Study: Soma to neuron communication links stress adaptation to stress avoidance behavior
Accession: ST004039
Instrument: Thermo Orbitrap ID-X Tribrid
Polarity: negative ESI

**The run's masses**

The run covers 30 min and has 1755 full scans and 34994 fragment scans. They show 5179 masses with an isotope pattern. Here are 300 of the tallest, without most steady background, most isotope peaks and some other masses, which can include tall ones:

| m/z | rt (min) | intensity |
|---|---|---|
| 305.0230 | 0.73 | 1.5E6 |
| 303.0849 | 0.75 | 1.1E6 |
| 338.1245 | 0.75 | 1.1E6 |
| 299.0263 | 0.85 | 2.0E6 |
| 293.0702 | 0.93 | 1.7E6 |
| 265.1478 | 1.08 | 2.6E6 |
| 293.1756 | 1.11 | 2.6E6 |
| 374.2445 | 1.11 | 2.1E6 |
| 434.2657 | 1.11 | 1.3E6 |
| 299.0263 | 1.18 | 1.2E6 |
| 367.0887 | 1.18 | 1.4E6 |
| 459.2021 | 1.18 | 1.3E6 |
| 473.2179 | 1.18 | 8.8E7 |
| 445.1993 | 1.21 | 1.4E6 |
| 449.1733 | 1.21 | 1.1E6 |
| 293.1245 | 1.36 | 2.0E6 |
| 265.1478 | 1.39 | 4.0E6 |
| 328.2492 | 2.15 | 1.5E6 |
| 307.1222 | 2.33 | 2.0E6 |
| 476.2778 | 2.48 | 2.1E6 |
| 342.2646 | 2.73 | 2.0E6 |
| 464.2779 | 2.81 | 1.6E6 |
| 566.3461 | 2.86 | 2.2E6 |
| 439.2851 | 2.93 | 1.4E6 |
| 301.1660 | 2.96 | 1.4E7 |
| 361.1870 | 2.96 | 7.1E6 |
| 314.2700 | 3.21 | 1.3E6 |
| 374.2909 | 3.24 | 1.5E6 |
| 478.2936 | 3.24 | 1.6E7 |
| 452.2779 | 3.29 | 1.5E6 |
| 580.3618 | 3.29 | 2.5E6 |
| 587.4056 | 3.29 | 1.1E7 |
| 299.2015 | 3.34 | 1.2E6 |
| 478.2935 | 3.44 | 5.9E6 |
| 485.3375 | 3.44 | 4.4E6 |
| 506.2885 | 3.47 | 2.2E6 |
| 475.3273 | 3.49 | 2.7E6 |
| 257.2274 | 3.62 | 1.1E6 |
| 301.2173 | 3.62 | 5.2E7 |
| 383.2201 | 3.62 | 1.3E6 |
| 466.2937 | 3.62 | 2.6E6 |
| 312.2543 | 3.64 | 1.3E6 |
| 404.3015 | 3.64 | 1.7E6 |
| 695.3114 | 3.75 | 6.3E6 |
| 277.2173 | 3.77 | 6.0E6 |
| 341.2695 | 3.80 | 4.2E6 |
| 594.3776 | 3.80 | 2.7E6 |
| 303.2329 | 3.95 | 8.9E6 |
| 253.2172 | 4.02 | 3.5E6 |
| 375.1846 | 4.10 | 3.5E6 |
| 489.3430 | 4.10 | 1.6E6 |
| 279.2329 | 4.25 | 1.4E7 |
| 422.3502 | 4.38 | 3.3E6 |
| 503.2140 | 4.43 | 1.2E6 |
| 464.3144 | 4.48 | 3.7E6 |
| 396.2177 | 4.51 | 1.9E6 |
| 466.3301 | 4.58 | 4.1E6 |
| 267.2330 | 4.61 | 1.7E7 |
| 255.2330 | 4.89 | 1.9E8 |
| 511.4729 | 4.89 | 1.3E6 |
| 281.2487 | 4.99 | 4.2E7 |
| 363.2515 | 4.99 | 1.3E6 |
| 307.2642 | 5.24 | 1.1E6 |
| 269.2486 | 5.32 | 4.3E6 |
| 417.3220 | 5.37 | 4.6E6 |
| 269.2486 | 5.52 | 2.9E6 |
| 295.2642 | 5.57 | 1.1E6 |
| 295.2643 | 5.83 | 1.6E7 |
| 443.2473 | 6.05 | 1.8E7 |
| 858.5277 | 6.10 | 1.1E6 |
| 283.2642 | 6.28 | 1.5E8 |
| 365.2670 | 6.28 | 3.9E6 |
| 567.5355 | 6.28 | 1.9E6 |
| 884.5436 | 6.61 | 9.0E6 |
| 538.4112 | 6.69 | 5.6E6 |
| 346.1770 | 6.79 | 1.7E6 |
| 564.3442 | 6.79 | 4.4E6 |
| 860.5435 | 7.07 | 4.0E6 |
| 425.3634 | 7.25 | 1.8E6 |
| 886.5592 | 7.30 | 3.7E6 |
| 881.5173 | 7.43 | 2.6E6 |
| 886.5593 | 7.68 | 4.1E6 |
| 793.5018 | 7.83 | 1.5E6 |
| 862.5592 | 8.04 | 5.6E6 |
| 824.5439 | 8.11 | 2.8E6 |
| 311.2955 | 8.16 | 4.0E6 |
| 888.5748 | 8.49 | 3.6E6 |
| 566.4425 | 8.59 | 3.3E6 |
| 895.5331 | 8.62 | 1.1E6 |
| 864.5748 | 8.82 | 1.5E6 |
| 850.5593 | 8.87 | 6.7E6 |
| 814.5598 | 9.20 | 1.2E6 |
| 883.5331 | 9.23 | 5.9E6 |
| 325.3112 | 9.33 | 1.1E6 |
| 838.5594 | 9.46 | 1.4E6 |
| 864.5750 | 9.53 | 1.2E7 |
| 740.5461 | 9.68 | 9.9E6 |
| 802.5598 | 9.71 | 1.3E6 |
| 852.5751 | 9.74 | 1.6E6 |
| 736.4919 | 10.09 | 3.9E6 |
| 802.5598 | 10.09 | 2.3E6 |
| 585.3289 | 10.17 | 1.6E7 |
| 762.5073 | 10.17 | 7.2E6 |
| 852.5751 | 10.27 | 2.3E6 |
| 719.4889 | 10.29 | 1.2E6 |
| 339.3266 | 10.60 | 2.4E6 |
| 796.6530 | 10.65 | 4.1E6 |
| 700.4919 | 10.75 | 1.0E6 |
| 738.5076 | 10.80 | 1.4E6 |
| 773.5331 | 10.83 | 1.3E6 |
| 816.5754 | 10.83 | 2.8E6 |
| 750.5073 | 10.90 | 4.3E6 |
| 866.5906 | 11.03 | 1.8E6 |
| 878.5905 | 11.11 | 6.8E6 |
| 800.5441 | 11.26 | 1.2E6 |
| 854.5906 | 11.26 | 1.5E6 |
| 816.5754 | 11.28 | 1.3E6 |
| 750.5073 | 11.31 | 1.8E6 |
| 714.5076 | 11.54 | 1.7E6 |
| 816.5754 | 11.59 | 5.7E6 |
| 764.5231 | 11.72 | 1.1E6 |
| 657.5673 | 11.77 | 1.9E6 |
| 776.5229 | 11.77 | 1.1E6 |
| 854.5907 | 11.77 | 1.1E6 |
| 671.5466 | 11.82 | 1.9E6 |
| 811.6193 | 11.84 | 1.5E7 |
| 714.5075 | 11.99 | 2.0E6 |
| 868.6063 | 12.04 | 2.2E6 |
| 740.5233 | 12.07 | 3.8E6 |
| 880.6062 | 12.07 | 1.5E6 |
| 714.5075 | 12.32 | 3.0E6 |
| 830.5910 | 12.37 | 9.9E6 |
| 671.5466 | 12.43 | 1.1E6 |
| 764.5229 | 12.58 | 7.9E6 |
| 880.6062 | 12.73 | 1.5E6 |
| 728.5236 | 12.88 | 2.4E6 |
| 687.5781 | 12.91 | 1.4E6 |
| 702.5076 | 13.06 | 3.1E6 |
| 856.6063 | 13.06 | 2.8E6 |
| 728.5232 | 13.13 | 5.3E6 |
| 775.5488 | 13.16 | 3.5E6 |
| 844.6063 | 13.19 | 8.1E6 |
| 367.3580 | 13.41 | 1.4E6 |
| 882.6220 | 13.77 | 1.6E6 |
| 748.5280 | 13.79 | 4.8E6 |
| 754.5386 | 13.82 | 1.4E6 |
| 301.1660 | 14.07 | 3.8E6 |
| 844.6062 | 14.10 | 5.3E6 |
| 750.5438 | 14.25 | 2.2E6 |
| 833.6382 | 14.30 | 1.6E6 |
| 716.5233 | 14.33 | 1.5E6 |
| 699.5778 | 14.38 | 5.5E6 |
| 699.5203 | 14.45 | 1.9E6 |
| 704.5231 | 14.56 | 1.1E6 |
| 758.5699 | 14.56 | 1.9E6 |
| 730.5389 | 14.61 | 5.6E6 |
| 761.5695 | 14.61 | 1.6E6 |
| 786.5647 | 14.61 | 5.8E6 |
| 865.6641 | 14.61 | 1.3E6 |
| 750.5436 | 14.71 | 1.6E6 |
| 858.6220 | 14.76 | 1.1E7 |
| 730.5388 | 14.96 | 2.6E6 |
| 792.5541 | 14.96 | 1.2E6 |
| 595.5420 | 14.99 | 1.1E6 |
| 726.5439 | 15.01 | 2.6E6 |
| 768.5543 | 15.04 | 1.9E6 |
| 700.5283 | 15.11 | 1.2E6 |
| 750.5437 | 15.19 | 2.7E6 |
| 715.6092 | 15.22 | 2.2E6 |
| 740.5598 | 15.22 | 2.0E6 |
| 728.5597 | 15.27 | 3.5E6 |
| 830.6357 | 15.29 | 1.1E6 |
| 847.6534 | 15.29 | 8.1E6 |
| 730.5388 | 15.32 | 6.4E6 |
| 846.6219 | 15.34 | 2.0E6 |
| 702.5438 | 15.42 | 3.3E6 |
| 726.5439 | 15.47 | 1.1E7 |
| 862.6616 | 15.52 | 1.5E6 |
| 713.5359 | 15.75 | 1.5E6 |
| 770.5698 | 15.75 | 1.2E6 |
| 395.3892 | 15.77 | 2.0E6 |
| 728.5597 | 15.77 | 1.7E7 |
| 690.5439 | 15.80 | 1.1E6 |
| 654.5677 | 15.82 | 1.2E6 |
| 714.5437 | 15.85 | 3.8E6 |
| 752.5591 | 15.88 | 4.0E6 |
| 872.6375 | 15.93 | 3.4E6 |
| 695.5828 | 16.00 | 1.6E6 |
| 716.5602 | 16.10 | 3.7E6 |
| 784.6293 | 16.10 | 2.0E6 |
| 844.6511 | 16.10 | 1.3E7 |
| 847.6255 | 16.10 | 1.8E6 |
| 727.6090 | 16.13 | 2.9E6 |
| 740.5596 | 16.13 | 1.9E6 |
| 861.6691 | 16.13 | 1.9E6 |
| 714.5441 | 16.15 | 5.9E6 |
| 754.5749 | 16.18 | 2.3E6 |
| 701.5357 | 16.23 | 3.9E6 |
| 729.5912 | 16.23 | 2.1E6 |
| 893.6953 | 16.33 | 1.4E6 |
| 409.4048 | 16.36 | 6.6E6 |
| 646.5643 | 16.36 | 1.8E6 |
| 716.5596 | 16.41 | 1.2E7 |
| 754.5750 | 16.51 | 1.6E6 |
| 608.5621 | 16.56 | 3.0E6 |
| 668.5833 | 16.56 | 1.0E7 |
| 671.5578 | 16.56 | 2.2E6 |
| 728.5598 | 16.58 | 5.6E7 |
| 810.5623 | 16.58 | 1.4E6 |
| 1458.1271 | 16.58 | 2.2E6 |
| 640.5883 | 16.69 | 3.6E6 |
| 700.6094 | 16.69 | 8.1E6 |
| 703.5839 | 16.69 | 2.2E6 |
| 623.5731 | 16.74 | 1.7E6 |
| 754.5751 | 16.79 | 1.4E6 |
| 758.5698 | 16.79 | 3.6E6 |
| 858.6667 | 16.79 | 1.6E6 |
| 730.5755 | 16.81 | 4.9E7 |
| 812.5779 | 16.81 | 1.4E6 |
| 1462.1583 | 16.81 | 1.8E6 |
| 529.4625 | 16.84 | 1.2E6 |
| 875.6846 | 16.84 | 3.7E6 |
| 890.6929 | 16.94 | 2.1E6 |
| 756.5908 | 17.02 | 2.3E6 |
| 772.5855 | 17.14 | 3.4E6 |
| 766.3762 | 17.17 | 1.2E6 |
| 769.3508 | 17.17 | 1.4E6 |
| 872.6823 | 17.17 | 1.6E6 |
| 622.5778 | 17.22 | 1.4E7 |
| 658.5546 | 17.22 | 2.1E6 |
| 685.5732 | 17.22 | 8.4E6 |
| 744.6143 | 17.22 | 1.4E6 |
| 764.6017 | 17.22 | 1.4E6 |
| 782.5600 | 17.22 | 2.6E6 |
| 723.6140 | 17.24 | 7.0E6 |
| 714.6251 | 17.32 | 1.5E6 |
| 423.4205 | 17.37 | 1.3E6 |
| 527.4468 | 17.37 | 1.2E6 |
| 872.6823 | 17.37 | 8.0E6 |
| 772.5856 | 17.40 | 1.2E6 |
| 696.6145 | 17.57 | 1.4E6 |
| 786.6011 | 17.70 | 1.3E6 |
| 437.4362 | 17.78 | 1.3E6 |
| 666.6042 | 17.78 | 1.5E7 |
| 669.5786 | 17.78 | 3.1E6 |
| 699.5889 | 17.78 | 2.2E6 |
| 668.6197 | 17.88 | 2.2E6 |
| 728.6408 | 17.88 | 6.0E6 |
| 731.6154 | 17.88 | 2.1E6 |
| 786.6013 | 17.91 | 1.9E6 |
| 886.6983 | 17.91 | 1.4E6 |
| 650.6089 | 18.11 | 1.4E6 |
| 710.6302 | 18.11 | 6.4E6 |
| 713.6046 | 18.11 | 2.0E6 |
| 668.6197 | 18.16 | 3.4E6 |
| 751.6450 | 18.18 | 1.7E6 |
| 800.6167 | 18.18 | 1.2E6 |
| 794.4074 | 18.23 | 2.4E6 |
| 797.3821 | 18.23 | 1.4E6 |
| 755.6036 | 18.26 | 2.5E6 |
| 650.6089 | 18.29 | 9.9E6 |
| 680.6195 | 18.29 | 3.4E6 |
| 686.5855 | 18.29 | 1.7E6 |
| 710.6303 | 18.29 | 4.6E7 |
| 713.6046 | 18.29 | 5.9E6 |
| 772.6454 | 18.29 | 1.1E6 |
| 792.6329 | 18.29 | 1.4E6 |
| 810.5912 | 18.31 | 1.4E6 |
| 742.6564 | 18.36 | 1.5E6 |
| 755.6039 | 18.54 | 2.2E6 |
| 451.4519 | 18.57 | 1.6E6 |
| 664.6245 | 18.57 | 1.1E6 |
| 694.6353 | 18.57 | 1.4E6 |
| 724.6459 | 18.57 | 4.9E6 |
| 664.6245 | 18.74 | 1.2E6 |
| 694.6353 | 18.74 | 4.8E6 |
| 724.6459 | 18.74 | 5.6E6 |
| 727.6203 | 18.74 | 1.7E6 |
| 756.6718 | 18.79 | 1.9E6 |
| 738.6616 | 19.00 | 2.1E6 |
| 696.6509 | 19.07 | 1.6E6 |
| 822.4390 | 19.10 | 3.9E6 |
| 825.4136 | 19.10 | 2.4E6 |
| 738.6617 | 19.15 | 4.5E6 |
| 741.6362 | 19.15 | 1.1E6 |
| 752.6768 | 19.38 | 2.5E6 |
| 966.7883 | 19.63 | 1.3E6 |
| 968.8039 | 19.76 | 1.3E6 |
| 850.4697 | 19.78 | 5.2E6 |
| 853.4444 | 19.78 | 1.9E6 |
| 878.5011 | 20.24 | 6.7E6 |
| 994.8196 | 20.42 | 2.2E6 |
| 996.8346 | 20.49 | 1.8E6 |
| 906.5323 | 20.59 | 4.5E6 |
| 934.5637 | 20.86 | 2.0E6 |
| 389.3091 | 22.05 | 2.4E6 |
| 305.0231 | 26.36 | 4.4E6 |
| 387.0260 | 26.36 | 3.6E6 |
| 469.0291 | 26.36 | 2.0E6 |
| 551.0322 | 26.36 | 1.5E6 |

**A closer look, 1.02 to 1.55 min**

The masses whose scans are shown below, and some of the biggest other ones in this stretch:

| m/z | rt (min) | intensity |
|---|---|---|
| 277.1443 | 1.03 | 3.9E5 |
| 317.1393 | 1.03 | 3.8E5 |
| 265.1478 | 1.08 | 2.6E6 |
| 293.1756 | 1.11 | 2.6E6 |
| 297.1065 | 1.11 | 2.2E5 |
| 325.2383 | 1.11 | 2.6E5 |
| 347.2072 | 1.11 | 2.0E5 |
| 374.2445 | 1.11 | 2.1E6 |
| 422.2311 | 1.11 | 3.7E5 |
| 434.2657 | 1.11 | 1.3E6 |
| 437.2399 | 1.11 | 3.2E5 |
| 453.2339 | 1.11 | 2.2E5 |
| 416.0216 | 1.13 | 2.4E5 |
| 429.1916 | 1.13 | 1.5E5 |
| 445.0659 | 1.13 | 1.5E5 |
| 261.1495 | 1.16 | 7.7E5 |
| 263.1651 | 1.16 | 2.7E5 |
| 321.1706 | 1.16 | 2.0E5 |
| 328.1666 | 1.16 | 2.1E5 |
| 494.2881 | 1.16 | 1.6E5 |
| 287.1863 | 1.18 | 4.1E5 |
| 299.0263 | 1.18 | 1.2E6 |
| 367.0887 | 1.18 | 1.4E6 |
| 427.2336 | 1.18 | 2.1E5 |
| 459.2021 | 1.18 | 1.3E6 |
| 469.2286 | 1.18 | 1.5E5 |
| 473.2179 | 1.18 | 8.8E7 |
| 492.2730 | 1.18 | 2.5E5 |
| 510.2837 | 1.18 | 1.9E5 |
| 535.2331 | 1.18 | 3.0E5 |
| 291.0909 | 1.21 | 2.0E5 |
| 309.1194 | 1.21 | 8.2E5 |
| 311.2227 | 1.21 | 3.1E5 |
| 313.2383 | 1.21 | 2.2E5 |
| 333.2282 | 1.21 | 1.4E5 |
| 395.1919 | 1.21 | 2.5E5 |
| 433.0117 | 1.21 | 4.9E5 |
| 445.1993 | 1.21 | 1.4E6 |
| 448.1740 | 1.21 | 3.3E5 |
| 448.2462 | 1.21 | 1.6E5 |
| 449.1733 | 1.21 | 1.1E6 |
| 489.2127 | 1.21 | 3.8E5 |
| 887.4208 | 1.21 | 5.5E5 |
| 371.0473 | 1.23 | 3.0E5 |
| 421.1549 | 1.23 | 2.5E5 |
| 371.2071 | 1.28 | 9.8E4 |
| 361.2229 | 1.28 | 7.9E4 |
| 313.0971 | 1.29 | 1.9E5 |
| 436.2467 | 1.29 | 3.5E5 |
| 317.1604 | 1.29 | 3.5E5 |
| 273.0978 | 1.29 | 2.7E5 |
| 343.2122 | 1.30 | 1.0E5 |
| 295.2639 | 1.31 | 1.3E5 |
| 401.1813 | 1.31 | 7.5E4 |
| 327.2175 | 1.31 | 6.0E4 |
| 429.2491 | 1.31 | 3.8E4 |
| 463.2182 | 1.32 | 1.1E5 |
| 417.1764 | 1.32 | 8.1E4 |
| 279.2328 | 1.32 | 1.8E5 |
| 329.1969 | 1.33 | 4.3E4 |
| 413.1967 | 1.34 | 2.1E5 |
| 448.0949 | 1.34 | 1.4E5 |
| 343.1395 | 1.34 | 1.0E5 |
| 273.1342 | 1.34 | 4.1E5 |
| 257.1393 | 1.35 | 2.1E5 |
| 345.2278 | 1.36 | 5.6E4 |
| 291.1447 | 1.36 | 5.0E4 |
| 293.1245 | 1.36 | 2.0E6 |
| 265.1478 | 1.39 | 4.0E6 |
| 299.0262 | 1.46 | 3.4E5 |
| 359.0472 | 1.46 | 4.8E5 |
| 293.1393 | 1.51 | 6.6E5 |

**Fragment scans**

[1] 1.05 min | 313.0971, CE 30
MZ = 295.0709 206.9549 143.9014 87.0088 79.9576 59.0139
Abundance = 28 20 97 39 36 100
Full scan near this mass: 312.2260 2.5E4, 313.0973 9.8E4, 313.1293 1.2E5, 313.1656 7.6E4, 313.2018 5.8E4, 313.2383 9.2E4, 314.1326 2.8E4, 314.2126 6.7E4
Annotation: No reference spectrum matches. No formula scored well. The spectrum may be mixed.

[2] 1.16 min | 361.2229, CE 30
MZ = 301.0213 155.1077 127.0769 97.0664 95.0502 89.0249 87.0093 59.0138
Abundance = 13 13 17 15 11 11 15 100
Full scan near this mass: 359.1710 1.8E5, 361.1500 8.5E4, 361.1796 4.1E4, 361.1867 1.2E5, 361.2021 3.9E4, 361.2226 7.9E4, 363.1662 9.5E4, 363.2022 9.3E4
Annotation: The ion is C18H33O7-.
Peaks:
155.1077 C9H15O2-
127.0769 C7H11O2-
97.0664 C6H9O-
95.0502 C6H7O-
89.0249 C3H5O3-
87.0093 C3H3O3-
59.0138 C2H3O2-

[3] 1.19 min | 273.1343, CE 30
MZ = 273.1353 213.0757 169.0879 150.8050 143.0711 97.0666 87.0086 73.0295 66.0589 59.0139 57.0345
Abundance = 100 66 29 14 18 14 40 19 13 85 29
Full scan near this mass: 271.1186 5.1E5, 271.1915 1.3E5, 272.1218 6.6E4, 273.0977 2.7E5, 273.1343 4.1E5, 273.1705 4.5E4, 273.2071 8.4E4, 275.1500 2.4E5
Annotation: The ion is C13H21O6-.
Peaks:
273.1353 precursor
169.0879 C9H13O3- (loss of C4H8O3)
143.0711 C7H11O3- (loss of C6H10O3)
97.0666 C6H9O- (loss of C7H12O5)
87.0086 C3H3O3- (loss of C10H18O3)
73.0295 C3H5O2-
59.0139 C2H3O2-
57.0345 C3H5O-

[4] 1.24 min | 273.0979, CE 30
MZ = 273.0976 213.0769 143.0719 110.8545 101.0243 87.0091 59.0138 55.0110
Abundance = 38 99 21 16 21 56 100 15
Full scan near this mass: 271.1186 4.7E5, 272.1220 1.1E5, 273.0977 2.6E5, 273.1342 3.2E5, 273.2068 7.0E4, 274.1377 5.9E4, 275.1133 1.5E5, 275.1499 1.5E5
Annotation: The ion is C12H17O7-.
Peaks:
273.0976 precursor
213.0769 C10H13O5- (loss of C2H4O2)
143.0719 C7H11O3- (loss of C5H6O4)
101.0243 C4H5O3- (loss of C8H12O4)
87.0091 C3H3O3- (loss of C9H14O4)
59.0138 C2H3O2-

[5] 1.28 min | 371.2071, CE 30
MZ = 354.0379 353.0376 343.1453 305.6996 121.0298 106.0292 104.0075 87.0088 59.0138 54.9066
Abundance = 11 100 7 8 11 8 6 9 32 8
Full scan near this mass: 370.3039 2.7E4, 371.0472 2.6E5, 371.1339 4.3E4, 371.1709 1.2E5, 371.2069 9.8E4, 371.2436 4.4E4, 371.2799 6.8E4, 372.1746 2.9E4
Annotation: Tentative composition C19H31O7-. A better scan would help confirm this. Much of the strong signal is not assigned to this ion. The spectrum may be mixed.

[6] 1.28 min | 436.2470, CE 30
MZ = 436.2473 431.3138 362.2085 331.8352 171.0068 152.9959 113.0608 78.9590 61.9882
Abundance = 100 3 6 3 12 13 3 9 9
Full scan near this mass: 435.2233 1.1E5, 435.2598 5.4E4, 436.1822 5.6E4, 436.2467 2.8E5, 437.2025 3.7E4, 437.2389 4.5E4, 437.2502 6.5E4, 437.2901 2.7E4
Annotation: Tentative composition C20H39NO7P-. Class: Glycerophospholipids.
Peaks:
436.2473 precursor
171.0068 C3H8O6P-
152.9959 C3H6O5P-
113.0608 C6H9O2-
78.9590 O3P-

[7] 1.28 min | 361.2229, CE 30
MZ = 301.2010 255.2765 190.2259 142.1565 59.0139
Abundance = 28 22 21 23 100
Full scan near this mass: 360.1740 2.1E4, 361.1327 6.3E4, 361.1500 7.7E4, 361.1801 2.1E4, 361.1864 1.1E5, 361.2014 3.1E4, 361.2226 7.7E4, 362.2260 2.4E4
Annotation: The ion is C18H33O7-.
Peaks:
59.0139 C2H3O2-

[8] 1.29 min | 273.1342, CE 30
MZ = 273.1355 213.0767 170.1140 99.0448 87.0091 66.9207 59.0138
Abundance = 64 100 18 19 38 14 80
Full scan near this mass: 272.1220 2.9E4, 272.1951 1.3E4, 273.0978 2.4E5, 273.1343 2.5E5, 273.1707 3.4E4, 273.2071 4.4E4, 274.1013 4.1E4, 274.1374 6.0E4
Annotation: The ion is C13H21O6-.
Peaks:
273.1355 precursor
213.0767 C10H13O5- (loss of C3H8O)
99.0448 C5H7O2- (loss of C8H14O4)
87.0091 C3H3O3- (loss of C10H18O3)
59.0138 C2H3O2-

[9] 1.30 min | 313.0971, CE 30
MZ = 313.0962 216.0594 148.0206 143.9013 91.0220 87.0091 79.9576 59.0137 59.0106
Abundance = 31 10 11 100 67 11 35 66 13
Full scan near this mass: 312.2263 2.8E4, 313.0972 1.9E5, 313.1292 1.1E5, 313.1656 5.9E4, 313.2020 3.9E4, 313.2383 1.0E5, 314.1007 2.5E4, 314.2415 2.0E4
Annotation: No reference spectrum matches. No formula scored well. The spectrum may be mixed.

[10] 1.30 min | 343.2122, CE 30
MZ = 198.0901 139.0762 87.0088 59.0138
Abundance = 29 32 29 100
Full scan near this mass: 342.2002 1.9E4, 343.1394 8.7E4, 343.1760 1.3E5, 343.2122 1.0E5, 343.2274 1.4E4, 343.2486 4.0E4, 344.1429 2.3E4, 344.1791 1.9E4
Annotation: The ion is C18H31O6-.
Peaks:
198.0901 C10H14O4-•
139.0762 C8H11O2-
87.0088 C3H3O3-
59.0138 C2H3O2-

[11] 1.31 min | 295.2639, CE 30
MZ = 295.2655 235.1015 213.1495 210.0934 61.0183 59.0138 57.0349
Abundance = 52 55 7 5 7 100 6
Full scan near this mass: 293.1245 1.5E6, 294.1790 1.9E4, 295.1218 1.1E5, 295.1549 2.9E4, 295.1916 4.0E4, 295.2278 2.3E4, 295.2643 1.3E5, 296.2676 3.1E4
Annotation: Tentative composition C19H35O2-. A better scan would help confirm this. The spectrum may be mixed.
Peaks:
295.2655 precursor
59.0138 C2H3O2-
57.0349 C3H5O-

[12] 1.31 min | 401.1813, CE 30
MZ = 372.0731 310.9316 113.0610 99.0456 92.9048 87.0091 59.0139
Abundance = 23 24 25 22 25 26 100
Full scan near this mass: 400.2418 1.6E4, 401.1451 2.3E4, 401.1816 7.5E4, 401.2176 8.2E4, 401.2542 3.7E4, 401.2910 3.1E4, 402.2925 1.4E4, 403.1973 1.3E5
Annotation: The ion is C19H29O9-.
Peaks:
113.0610 C6H9O2-
99.0456 C5H7O2-
87.0091 C3H3O3-
59.0139 C2H3O2-

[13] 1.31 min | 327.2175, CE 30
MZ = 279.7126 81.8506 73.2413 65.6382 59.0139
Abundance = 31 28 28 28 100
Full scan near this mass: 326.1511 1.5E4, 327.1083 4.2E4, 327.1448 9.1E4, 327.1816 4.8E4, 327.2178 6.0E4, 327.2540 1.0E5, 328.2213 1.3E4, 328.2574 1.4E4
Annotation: Tentative composition C18H31O5-. A better scan would help confirm this. The spectrum may be mixed.

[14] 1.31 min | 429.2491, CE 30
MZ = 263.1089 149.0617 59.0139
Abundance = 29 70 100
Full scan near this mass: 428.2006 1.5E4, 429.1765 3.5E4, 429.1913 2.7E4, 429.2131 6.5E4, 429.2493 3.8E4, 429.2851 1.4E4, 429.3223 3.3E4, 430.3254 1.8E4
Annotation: Tentative composition C22H37O8-. A better scan would help confirm this. The spectrum may be mixed.
Peaks:
149.0617 C9H9O2-
59.0139 C2H3O2-

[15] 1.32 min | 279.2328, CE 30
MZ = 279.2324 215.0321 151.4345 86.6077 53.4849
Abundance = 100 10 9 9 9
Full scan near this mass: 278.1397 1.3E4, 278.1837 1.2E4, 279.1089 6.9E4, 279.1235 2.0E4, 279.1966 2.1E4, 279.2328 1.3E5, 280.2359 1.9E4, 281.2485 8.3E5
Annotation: The ion is C18H31O2-. A better scan would help confirm this.

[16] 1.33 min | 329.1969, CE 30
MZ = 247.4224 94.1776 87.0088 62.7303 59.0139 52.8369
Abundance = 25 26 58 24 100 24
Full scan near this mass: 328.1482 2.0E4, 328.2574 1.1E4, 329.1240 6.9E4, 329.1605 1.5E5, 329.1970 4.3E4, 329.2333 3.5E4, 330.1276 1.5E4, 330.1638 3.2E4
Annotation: Tentative composition C17H29O6-. The spectrum may be mixed.
Peaks:
87.0088 C3H3O3-
59.0139 C2H3O2-

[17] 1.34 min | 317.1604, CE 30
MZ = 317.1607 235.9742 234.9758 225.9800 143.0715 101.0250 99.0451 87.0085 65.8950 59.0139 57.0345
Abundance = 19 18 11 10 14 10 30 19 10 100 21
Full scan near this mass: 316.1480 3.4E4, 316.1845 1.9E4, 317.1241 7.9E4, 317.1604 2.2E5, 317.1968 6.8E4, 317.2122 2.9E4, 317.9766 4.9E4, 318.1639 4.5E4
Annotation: The ion is C15H25O7-.
Peaks:
317.1607 precursor
143.0715 C7H11O3- (loss of C8H14O4)
101.0250 C4H5O3-
99.0451 C5H7O2-
87.0085 C3H3O3-
59.0139 C2H3O2-
57.0345 C3H5O-

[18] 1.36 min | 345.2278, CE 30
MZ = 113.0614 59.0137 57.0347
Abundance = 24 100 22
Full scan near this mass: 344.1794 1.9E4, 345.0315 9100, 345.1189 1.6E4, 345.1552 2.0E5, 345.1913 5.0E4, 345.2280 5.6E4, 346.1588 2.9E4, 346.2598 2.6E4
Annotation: The ion is C18H33O6-.
Peaks:
113.0614 C6H9O2-
59.0137 C2H3O2-
57.0347 C3H5O-

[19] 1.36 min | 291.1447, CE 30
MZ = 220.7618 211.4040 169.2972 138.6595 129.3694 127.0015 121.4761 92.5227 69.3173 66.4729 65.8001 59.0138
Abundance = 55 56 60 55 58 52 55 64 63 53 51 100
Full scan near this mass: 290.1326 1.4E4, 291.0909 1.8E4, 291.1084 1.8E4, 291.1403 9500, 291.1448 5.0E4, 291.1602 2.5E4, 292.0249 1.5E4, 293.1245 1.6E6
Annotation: Tentative composition C13H23O7-. Much of the strong signal is not assigned to this ion. The spectrum may be mixed.

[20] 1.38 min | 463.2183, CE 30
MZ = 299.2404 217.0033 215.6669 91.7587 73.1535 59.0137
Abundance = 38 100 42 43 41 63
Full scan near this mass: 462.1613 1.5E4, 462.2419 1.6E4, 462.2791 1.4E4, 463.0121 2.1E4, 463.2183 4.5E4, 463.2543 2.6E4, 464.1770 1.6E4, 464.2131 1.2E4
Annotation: The ion is C21H35O11-. This ion alone may not settle the call. Much of the strong signal is not assigned to this ion. The spectrum may be mixed.

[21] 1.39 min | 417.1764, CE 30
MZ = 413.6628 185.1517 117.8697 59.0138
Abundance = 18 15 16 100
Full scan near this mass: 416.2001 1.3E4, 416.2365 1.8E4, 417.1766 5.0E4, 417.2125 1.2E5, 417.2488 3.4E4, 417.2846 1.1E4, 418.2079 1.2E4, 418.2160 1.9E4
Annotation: Tentative composition C19H29O10-. The spectrum may be mixed.
Peaks:
59.0138 C2H3O2-

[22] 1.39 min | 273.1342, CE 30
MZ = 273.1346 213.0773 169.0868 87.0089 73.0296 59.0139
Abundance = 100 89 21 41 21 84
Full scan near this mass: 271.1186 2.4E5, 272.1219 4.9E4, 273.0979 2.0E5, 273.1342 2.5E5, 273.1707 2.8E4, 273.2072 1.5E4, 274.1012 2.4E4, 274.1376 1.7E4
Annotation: The ion is C13H21O6-.
Peaks:
273.1346 precursor
213.0773 C10H13O5- (loss of C3H8O)
169.0868 C9H13O3- (loss of C4H8O3)
87.0089 C3H3O3- (loss of C10H18O3)
73.0296 C3H5O2-
59.0139 C2H3O2-

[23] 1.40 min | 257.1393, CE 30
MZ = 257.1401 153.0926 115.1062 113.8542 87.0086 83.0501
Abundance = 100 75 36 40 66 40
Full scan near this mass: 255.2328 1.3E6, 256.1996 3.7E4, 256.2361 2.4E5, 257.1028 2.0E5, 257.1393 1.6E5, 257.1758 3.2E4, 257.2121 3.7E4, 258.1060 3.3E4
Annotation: The ion is C13H21O5-.
Peaks:
257.1401 precursor
153.0926 C9H13O2- (loss of C4H8O3)
87.0086 C3H3O3- (loss of C10H18O2)
83.0501 C5H7O- (loss of C8H14O4)

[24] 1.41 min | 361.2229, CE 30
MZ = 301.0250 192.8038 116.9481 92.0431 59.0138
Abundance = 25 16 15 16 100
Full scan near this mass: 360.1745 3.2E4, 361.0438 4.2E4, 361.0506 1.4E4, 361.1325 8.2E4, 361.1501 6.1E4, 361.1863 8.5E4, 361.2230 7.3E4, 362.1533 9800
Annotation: The ion is C18H33O7-.
Peaks:
59.0138 C2H3O2-

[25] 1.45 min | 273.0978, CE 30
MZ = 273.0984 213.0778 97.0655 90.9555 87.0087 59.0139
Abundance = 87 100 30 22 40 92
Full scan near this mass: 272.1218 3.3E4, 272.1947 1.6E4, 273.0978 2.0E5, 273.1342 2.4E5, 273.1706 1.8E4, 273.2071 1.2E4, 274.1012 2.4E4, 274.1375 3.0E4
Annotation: The ion is C12H17O7-.
Peaks:
273.0984 precursor
213.0778 C10H13O5- (loss of C2H4O2)
97.0655 C6H9O- (loss of C6H8O6)
87.0087 C3H3O3- (loss of C9H14O4)
59.0139 C2H3O2-

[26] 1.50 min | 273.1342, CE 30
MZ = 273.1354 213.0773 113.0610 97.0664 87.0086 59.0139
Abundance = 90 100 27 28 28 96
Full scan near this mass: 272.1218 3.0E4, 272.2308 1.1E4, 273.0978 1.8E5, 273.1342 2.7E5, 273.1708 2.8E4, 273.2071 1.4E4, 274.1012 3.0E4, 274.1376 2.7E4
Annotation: The ion is C13H21O6-.
Peaks:
273.1354 precursor
213.0773 C10H13O5- (loss of C3H8O)
113.0610 C6H9O2- (loss of C7H12O4)
97.0664 C6H9O- (loss of C7H12O5)
87.0086 C3H3O3- (loss of C10H18O3)
59.0139 C2H3O2-

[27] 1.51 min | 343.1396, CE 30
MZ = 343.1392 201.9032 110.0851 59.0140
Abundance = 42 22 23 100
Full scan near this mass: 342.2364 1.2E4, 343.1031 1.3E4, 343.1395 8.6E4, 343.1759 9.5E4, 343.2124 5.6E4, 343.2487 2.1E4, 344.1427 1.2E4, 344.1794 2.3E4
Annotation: Tentative composition C16H23O8-. The spectrum may be mixed.
Peaks:
343.1392 precursor
59.0140 C2H3O2-

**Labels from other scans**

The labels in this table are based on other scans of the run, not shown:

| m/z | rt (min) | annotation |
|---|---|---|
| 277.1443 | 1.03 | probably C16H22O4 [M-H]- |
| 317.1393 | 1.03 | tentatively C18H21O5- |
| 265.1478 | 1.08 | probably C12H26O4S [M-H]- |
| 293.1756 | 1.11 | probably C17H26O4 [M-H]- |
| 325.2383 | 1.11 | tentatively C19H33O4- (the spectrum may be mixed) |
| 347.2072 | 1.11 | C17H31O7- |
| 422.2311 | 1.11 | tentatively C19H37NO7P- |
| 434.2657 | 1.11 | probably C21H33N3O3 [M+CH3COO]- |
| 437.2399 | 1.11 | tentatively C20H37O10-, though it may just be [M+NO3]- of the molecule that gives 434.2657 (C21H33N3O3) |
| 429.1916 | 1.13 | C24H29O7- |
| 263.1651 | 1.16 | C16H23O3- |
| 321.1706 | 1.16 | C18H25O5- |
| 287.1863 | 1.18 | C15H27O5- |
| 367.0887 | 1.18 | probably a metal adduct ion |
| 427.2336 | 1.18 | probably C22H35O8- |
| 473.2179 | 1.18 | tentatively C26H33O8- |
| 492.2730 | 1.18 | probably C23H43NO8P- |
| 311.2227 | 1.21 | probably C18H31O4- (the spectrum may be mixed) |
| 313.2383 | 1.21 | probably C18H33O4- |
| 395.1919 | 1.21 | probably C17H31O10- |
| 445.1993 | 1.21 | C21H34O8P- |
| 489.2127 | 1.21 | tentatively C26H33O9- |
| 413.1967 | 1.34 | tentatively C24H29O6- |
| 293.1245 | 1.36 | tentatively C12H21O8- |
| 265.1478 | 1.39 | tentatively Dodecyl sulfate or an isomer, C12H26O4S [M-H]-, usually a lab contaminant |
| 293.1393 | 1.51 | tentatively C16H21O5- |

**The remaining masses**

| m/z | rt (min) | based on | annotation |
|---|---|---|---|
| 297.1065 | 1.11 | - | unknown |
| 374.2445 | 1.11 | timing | probably [M-H]- of the molecule that gives 434.2657 (C21H33N3O3) |
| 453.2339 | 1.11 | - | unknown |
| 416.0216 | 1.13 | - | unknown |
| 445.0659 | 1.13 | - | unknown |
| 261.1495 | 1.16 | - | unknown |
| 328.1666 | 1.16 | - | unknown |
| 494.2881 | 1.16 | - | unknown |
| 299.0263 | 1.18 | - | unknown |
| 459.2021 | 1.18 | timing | probably [M+HCOO]- of the molecule that gives 473.2179 (tentatively C24H30O6) |
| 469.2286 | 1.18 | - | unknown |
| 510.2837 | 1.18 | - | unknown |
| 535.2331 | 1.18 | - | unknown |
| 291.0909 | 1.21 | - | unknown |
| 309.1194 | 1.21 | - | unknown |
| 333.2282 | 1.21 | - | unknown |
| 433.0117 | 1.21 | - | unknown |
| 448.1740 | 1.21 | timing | probably [M+NO3]- of the molecule that gives 445.1993 (C19H31O6P) |
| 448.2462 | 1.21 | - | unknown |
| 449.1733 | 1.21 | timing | probably [M+Cl]- of the molecule that gives 473.2179 (tentatively C24H30O6) |
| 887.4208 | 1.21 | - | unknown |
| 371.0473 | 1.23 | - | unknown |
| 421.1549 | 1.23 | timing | probably [M+Cl]- of the molecule that gives 445.1993 (C19H31O6P) |
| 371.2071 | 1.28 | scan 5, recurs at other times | tentatively C19H31O7- (the spectrum may be mixed) (perhaps background, or a peak's tail) |
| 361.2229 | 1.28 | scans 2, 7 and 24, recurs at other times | C18H33O7- (perhaps background, or a peak's tail) |
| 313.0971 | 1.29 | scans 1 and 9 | unknown |
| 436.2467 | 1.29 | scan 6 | tentatively C20H39NO7P- |
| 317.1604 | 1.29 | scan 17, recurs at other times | C15H25O7- (perhaps background, or a peak's tail) |
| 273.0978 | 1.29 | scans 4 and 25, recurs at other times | C12H17O7- (perhaps background, or a peak's tail) |
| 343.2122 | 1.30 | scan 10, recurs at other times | C18H31O6- (perhaps background, or a peak's tail) |
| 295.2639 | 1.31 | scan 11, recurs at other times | tentatively C19H35O2- (the spectrum may be mixed) (perhaps background, or a peak's tail) |
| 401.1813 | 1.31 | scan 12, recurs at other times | C19H29O9- (perhaps background, or a peak's tail) |
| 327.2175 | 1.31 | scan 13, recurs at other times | tentatively C18H31O5- (the spectrum may be mixed) (perhaps background, or a peak's tail) |
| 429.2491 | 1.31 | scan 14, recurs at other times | tentatively C22H37O8- (the spectrum may be mixed) (perhaps background, or a peak's tail) |
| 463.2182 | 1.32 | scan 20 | probably C21H35O11- (the spectrum may be mixed) |
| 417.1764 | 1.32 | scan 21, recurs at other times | tentatively C19H29O10- (the spectrum may be mixed) (perhaps background, or a peak's tail) |
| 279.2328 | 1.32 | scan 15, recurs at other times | probably C18H31O2- (perhaps background, or a peak's tail) |
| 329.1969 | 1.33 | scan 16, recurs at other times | tentatively C17H29O6- (the spectrum may be mixed) (perhaps background, or a peak's tail) |
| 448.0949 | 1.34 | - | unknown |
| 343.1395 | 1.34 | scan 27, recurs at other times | tentatively C16H23O8- (the spectrum may be mixed) (perhaps background, or a peak's tail) |
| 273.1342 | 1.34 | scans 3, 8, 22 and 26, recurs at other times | C13H21O6- (perhaps background, or a peak's tail) |
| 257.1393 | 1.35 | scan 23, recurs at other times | C13H21O5- (perhaps background, or a peak's tail) |
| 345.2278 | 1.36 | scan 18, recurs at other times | C18H33O6- (perhaps background, or a peak's tail) |
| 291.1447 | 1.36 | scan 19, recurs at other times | tentatively C13H23O7- (the spectrum may be mixed) (perhaps background, or a peak's tail) |
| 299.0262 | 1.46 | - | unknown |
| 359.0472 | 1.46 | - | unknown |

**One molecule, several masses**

- At 1.11 min, 2 masses probably come from one molecule, C21H33N3O3: 434.2657 [M+CH3COO]- and 374.2445 [M-H]-.
- At 1.18 min, 3 masses probably come from one molecule, C24H30O6: 473.2179 [M+CH3COO]-, 459.2021 [M+HCOO]- and 449.1733 [M+Cl]-.
- At 1.21 min, 3 masses probably come from one molecule, C19H31O6P: 445.1993 [M+CH3COO]-, 421.1549 [M+Cl]- and 448.1740 [M+NO3]-.